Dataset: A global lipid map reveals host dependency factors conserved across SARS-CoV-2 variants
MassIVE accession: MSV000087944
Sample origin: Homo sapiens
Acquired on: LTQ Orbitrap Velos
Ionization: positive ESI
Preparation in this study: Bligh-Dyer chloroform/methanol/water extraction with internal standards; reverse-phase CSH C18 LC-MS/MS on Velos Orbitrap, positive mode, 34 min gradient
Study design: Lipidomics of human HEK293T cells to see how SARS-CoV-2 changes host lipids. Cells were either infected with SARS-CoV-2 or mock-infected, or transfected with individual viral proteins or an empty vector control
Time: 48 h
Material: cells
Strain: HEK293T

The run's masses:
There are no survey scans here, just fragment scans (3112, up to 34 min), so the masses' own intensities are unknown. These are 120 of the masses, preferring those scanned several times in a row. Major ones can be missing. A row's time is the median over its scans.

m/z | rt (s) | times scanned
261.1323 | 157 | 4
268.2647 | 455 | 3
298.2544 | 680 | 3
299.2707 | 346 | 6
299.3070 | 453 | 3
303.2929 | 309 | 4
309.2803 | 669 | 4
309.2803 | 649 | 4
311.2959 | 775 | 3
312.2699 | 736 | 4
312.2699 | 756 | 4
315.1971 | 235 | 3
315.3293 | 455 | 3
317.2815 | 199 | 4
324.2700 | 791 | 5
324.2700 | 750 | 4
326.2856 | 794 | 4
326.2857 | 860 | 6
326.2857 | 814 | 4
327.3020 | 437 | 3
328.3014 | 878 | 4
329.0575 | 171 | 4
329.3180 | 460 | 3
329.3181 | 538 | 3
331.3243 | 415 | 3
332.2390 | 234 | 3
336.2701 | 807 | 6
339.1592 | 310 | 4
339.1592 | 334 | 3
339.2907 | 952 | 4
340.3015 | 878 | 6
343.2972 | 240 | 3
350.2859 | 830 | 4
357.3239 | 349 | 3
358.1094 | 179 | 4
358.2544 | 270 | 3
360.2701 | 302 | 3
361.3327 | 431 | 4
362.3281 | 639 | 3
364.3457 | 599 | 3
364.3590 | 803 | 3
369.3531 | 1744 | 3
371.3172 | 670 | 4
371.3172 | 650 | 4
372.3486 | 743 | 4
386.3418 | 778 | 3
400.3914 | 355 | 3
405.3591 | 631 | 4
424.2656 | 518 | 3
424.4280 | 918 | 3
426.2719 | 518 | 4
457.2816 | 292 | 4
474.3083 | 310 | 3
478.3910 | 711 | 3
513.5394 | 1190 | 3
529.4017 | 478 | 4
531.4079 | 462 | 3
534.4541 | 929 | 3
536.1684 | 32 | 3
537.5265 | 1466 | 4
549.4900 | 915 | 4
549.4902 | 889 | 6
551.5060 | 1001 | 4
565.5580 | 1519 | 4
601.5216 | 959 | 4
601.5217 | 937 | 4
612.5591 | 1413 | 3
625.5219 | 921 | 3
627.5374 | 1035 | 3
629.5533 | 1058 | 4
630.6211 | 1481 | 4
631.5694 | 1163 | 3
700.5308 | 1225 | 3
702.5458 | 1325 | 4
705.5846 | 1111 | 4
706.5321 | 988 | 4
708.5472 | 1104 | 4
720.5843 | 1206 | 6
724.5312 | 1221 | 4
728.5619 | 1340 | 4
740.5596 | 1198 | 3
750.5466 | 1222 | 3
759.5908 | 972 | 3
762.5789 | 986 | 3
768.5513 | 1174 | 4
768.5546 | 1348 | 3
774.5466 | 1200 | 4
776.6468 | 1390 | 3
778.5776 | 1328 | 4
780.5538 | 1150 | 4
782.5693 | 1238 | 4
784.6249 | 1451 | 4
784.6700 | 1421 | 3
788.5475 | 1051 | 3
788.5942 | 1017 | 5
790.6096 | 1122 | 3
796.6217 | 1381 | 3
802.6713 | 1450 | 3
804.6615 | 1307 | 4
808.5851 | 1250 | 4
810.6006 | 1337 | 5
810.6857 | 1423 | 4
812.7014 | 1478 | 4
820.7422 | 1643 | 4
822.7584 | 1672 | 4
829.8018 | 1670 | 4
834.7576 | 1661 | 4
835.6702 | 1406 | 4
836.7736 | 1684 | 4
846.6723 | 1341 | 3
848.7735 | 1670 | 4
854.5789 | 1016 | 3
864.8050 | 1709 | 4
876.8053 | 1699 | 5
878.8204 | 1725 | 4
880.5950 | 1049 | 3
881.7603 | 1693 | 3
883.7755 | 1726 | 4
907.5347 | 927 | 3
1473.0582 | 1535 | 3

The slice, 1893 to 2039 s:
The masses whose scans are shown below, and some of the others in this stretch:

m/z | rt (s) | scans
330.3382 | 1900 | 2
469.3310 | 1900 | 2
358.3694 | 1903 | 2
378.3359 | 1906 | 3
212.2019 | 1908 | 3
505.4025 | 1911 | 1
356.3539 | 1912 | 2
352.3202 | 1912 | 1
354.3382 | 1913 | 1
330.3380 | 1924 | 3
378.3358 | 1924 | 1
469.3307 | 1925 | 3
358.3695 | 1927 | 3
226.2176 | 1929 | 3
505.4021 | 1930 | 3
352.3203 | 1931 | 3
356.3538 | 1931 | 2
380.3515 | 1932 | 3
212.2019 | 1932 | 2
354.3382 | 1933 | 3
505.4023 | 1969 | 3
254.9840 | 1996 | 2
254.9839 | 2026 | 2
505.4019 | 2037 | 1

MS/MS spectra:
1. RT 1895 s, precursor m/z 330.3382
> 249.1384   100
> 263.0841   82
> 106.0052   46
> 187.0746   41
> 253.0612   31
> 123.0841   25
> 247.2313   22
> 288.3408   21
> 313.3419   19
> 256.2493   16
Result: Tentative composition C20H44NO2+. Much of the strong signal is not assigned to this ion.

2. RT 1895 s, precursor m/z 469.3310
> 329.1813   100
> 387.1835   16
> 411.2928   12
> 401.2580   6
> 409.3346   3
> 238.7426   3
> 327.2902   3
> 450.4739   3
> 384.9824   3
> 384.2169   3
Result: Tentative composition C28H46NaO4+. This scan alone may not settle the call. Much of the strong signal is not assigned to this ion.

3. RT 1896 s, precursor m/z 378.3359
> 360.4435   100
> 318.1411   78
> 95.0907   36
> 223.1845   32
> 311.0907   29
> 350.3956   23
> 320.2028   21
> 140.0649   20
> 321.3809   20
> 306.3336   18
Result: Ion formula C22H45NNaO2+; adduct and structure open. Another ion of the same compound would help confirm this. Much of the strong signal is not assigned to this ion.

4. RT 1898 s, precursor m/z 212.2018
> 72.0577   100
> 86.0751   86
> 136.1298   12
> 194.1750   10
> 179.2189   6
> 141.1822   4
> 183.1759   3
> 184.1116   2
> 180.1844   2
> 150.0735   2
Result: Ion formula C13H26NO+; adduct and structure open. Much of the strong signal is not assigned to this ion.

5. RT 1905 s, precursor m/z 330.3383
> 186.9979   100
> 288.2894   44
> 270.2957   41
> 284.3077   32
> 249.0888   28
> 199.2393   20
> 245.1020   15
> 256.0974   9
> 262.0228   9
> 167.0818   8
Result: Tentative composition C20H44NO2+. Much of the strong signal is not assigned to this ion.

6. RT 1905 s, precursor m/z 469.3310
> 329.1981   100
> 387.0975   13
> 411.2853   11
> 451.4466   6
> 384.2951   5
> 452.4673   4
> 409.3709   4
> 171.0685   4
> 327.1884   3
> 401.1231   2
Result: Tentative composition C28H46NaO4+. This scan alone may not settle the call. Much of the strong signal is not assigned to this ion.

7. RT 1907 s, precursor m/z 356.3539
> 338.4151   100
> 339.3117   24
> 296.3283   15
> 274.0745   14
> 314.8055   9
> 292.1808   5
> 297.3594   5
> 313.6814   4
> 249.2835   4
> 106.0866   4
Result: Ion formula C22H46NO2+; adduct and structure open. Much of the strong signal is not assigned to this ion.

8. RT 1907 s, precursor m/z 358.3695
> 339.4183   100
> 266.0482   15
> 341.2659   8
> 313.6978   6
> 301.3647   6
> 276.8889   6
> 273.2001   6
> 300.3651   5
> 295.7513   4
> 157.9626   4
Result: Tentative composition C22H48NO2+. Much of the strong signal is not assigned to this ion.

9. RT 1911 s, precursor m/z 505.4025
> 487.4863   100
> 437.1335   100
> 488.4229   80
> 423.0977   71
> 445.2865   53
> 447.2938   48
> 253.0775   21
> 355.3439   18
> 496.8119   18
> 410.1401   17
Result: Tentative composition C30H53N2O4+. This scan alone may not settle the call. Much of the strong signal is not assigned to this ion.

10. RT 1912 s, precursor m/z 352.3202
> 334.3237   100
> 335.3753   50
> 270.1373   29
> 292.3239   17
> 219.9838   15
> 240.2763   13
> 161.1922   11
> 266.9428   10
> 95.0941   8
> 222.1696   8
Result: Tentative composition C20H43NNaO2+. Another ion of the same compound would help confirm this. Much of the strong signal is not assigned to this ion.

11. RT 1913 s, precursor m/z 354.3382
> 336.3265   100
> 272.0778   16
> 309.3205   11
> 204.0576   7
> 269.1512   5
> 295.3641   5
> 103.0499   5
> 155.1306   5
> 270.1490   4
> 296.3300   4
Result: Ion C22H44NO2+, likely [M+H]+ of C22H43NO2; structure open.
Peak formulas, by exact mass: 336.3265: C22H42NO+ loss of H2O

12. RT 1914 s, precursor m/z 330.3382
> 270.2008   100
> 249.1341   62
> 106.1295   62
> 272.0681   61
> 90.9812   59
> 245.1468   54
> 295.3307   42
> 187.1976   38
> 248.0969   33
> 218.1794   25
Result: Tentative composition C20H44NO2+. Much of the strong signal is not assigned to this ion.

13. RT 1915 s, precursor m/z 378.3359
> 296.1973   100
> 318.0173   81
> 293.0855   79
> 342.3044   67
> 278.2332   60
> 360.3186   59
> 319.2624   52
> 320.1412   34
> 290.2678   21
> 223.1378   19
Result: Tentative composition C22H45NNaO2+. Another ion of the same compound would help confirm this. Much of the strong signal is not assigned to this ion.

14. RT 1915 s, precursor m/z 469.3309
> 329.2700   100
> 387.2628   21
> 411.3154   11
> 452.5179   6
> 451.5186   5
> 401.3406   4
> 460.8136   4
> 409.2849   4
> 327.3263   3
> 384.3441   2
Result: Tentative composition C28H46NaO4+. This scan alone may not settle the call.
Peak formulas, by exact mass: 329.2700: C19H37O4+

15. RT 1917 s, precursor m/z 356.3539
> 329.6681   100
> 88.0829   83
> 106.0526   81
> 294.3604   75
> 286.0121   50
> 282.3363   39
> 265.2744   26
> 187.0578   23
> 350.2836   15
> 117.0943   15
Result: Tentative composition C22H46NO2+. Much of the strong signal is not assigned to this ion.

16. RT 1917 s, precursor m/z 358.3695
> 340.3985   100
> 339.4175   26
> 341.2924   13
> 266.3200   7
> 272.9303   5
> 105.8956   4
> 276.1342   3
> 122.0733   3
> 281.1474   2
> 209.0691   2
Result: Tentative composition C22H48NO2+.

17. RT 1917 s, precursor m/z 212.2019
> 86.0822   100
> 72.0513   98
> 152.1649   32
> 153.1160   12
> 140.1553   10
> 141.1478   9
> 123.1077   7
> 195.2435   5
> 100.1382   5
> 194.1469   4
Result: Tentative composition C13H26NO+. This scan alone may not settle the call. Much of the strong signal is not assigned to this ion.

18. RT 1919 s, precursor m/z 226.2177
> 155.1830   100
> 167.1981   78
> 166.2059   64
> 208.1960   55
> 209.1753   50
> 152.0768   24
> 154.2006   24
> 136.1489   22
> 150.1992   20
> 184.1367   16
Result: Tentative composition C14H28NO+. This scan alone may not settle the call. Much of the strong signal is not assigned to this ion.

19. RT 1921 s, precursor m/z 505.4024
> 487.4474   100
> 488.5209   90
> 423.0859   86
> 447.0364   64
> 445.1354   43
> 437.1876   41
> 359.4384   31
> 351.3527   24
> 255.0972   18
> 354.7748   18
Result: Tentative composition C30H53N2O4+. This scan alone may not settle the call. Much of the strong signal is not assigned to this ion.

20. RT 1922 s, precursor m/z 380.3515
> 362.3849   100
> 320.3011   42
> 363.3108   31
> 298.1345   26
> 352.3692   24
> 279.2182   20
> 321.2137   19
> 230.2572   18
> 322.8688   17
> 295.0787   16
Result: Ion formula C22H47NNaO2+; adduct and structure open. Another ion of the same compound would help confirm this. Much of the strong signal is not assigned to this ion.

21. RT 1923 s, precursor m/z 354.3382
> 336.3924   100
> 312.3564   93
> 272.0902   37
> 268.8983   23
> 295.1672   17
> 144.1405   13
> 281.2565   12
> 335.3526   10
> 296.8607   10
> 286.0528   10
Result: Tentative composition C22H44NO2+. Much of the strong signal is not assigned to this ion.

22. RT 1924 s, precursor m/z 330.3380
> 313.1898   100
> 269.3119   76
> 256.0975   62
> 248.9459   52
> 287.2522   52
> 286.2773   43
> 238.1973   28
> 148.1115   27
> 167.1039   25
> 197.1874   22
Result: Tentative composition C20H44NO2+. Much of the strong signal is not assigned to this ion.

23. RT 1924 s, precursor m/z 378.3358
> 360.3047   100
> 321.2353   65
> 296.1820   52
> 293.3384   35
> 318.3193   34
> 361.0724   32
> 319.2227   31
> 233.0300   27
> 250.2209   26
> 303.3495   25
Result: Tentative composition C22H45NNaO2+. Another ion of the same compound would help confirm this. Much of the strong signal is not assigned to this ion.

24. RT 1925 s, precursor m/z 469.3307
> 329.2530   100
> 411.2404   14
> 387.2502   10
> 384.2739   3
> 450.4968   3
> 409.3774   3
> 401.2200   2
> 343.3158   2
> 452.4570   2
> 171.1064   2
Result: Tentative composition C28H46NaO4+. This scan alone may not settle the call. Much of the strong signal is not assigned to this ion.

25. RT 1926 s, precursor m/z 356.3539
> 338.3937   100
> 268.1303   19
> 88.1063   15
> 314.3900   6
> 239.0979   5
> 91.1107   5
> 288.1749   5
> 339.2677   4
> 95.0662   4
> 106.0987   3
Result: Ion formula C22H46NO2+; adduct and structure open. Much of the strong signal is not assigned to this ion.

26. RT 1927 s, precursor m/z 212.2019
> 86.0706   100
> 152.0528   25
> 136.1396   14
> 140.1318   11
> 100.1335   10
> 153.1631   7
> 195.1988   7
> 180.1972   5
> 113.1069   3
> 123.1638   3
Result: Tentative composition C13H26NO+. Much of the strong signal is not assigned to this ion.

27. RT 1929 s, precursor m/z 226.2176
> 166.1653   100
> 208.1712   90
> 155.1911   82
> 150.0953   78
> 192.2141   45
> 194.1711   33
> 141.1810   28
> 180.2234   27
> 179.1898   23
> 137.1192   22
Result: Tentative composition C14H28NO+. This scan alone may not settle the call. Much of the strong signal is not assigned to this ion.

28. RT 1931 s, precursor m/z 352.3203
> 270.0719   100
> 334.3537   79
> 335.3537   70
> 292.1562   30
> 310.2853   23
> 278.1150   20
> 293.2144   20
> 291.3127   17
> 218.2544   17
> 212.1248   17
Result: Tentative composition C20H43NNaO2+. Another ion of the same compound would help confirm this. Much of the strong signal is not assigned to this ion.

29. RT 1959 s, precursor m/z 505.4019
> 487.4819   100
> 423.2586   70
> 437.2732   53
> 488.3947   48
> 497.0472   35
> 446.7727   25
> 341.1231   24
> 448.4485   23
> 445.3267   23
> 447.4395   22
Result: Tentative composition C30H53N2O4+. This scan alone may not settle the call. Much of the strong signal is not assigned to this ion.

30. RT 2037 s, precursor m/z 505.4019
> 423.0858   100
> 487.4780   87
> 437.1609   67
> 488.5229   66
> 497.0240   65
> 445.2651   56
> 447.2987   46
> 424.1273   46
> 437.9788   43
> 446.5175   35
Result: Tentative composition C30H53N2O4+. This scan alone may not settle the call. Much of the strong signal is not assigned to this ion.

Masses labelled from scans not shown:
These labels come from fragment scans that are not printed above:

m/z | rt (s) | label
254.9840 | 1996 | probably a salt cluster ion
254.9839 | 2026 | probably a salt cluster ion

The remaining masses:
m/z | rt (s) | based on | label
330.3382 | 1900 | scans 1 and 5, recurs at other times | tentatively C20H44NO2+ (the spectrum may be mixed) (perhaps background, or a peak's tail)
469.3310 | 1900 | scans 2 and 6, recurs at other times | tentatively C28H46NaO4+ (the spectrum may be mixed) (perhaps background, or a peak's tail)
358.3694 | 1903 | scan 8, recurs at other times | tentatively C22H48NO2+ (the spectrum may be mixed) (perhaps background, or a peak's tail)
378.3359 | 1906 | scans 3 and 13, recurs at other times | probably C22H45NNaO2+ (the spectrum may be mixed) (perhaps background, or a peak's tail)
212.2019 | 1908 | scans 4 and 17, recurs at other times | probably C13H26NO+ (the spectrum may be mixed) (perhaps background, or a peak's tail)
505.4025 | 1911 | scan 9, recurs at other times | tentatively C30H53N2O4+ (the spectrum may be mixed) (perhaps background, or a peak's tail)
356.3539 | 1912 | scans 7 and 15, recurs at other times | probably C22H46NO2+ (the spectrum may be mixed) (perhaps background, or a peak's tail)
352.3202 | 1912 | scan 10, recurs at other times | tentatively C20H43NNaO2+ (the spectrum may be mixed) (perhaps background, or a peak's tail)
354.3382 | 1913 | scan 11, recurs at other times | probably C22H43NO2 [M+H]+ (perhaps background, or a peak's tail)
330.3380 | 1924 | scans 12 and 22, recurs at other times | tentatively C20H44NO2+ (the spectrum may be mixed) (perhaps background, or a peak's tail)
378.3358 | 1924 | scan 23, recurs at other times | tentatively C22H45NNaO2+ (the spectrum may be mixed) (perhaps background, or a peak's tail)
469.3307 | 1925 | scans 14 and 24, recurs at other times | tentatively C28H46NaO4+ (perhaps background, or a peak's tail)
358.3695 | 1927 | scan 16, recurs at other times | tentatively C22H48NO2+ (perhaps background, or a peak's tail)
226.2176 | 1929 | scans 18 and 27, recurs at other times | tentatively C14H28NO+ (the spectrum may be mixed) (perhaps background, or a peak's tail)
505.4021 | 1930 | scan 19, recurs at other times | tentatively C30H53N2O4+ (the spectrum may be mixed) (perhaps background, or a peak's tail)
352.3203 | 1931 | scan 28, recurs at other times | tentatively C20H43NNaO2+ (the spectrum may be mixed) (perhaps background, or a peak's tail)
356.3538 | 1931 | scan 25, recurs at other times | probably C22H46NO2+ (the spectrum may be mixed) (perhaps background, or a peak's tail)
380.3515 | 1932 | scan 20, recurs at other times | probably C22H47NNaO2+ (the spectrum may be mixed) (perhaps background, or a peak's tail)
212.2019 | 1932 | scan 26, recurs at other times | tentatively C13H26NO+ (the spectrum may be mixed) (perhaps background, or a peak's tail)
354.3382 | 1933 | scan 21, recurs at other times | tentatively C22H44NO2+ (the spectrum may be mixed) (perhaps background, or a peak's tail)
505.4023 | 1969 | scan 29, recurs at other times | tentatively C30H53N2O4+ (the spectrum may be mixed) (perhaps background, or a peak's tail)
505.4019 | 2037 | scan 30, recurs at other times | tentatively C30H53N2O4+ (the spectrum may be mixed) (perhaps background, or a peak's tail)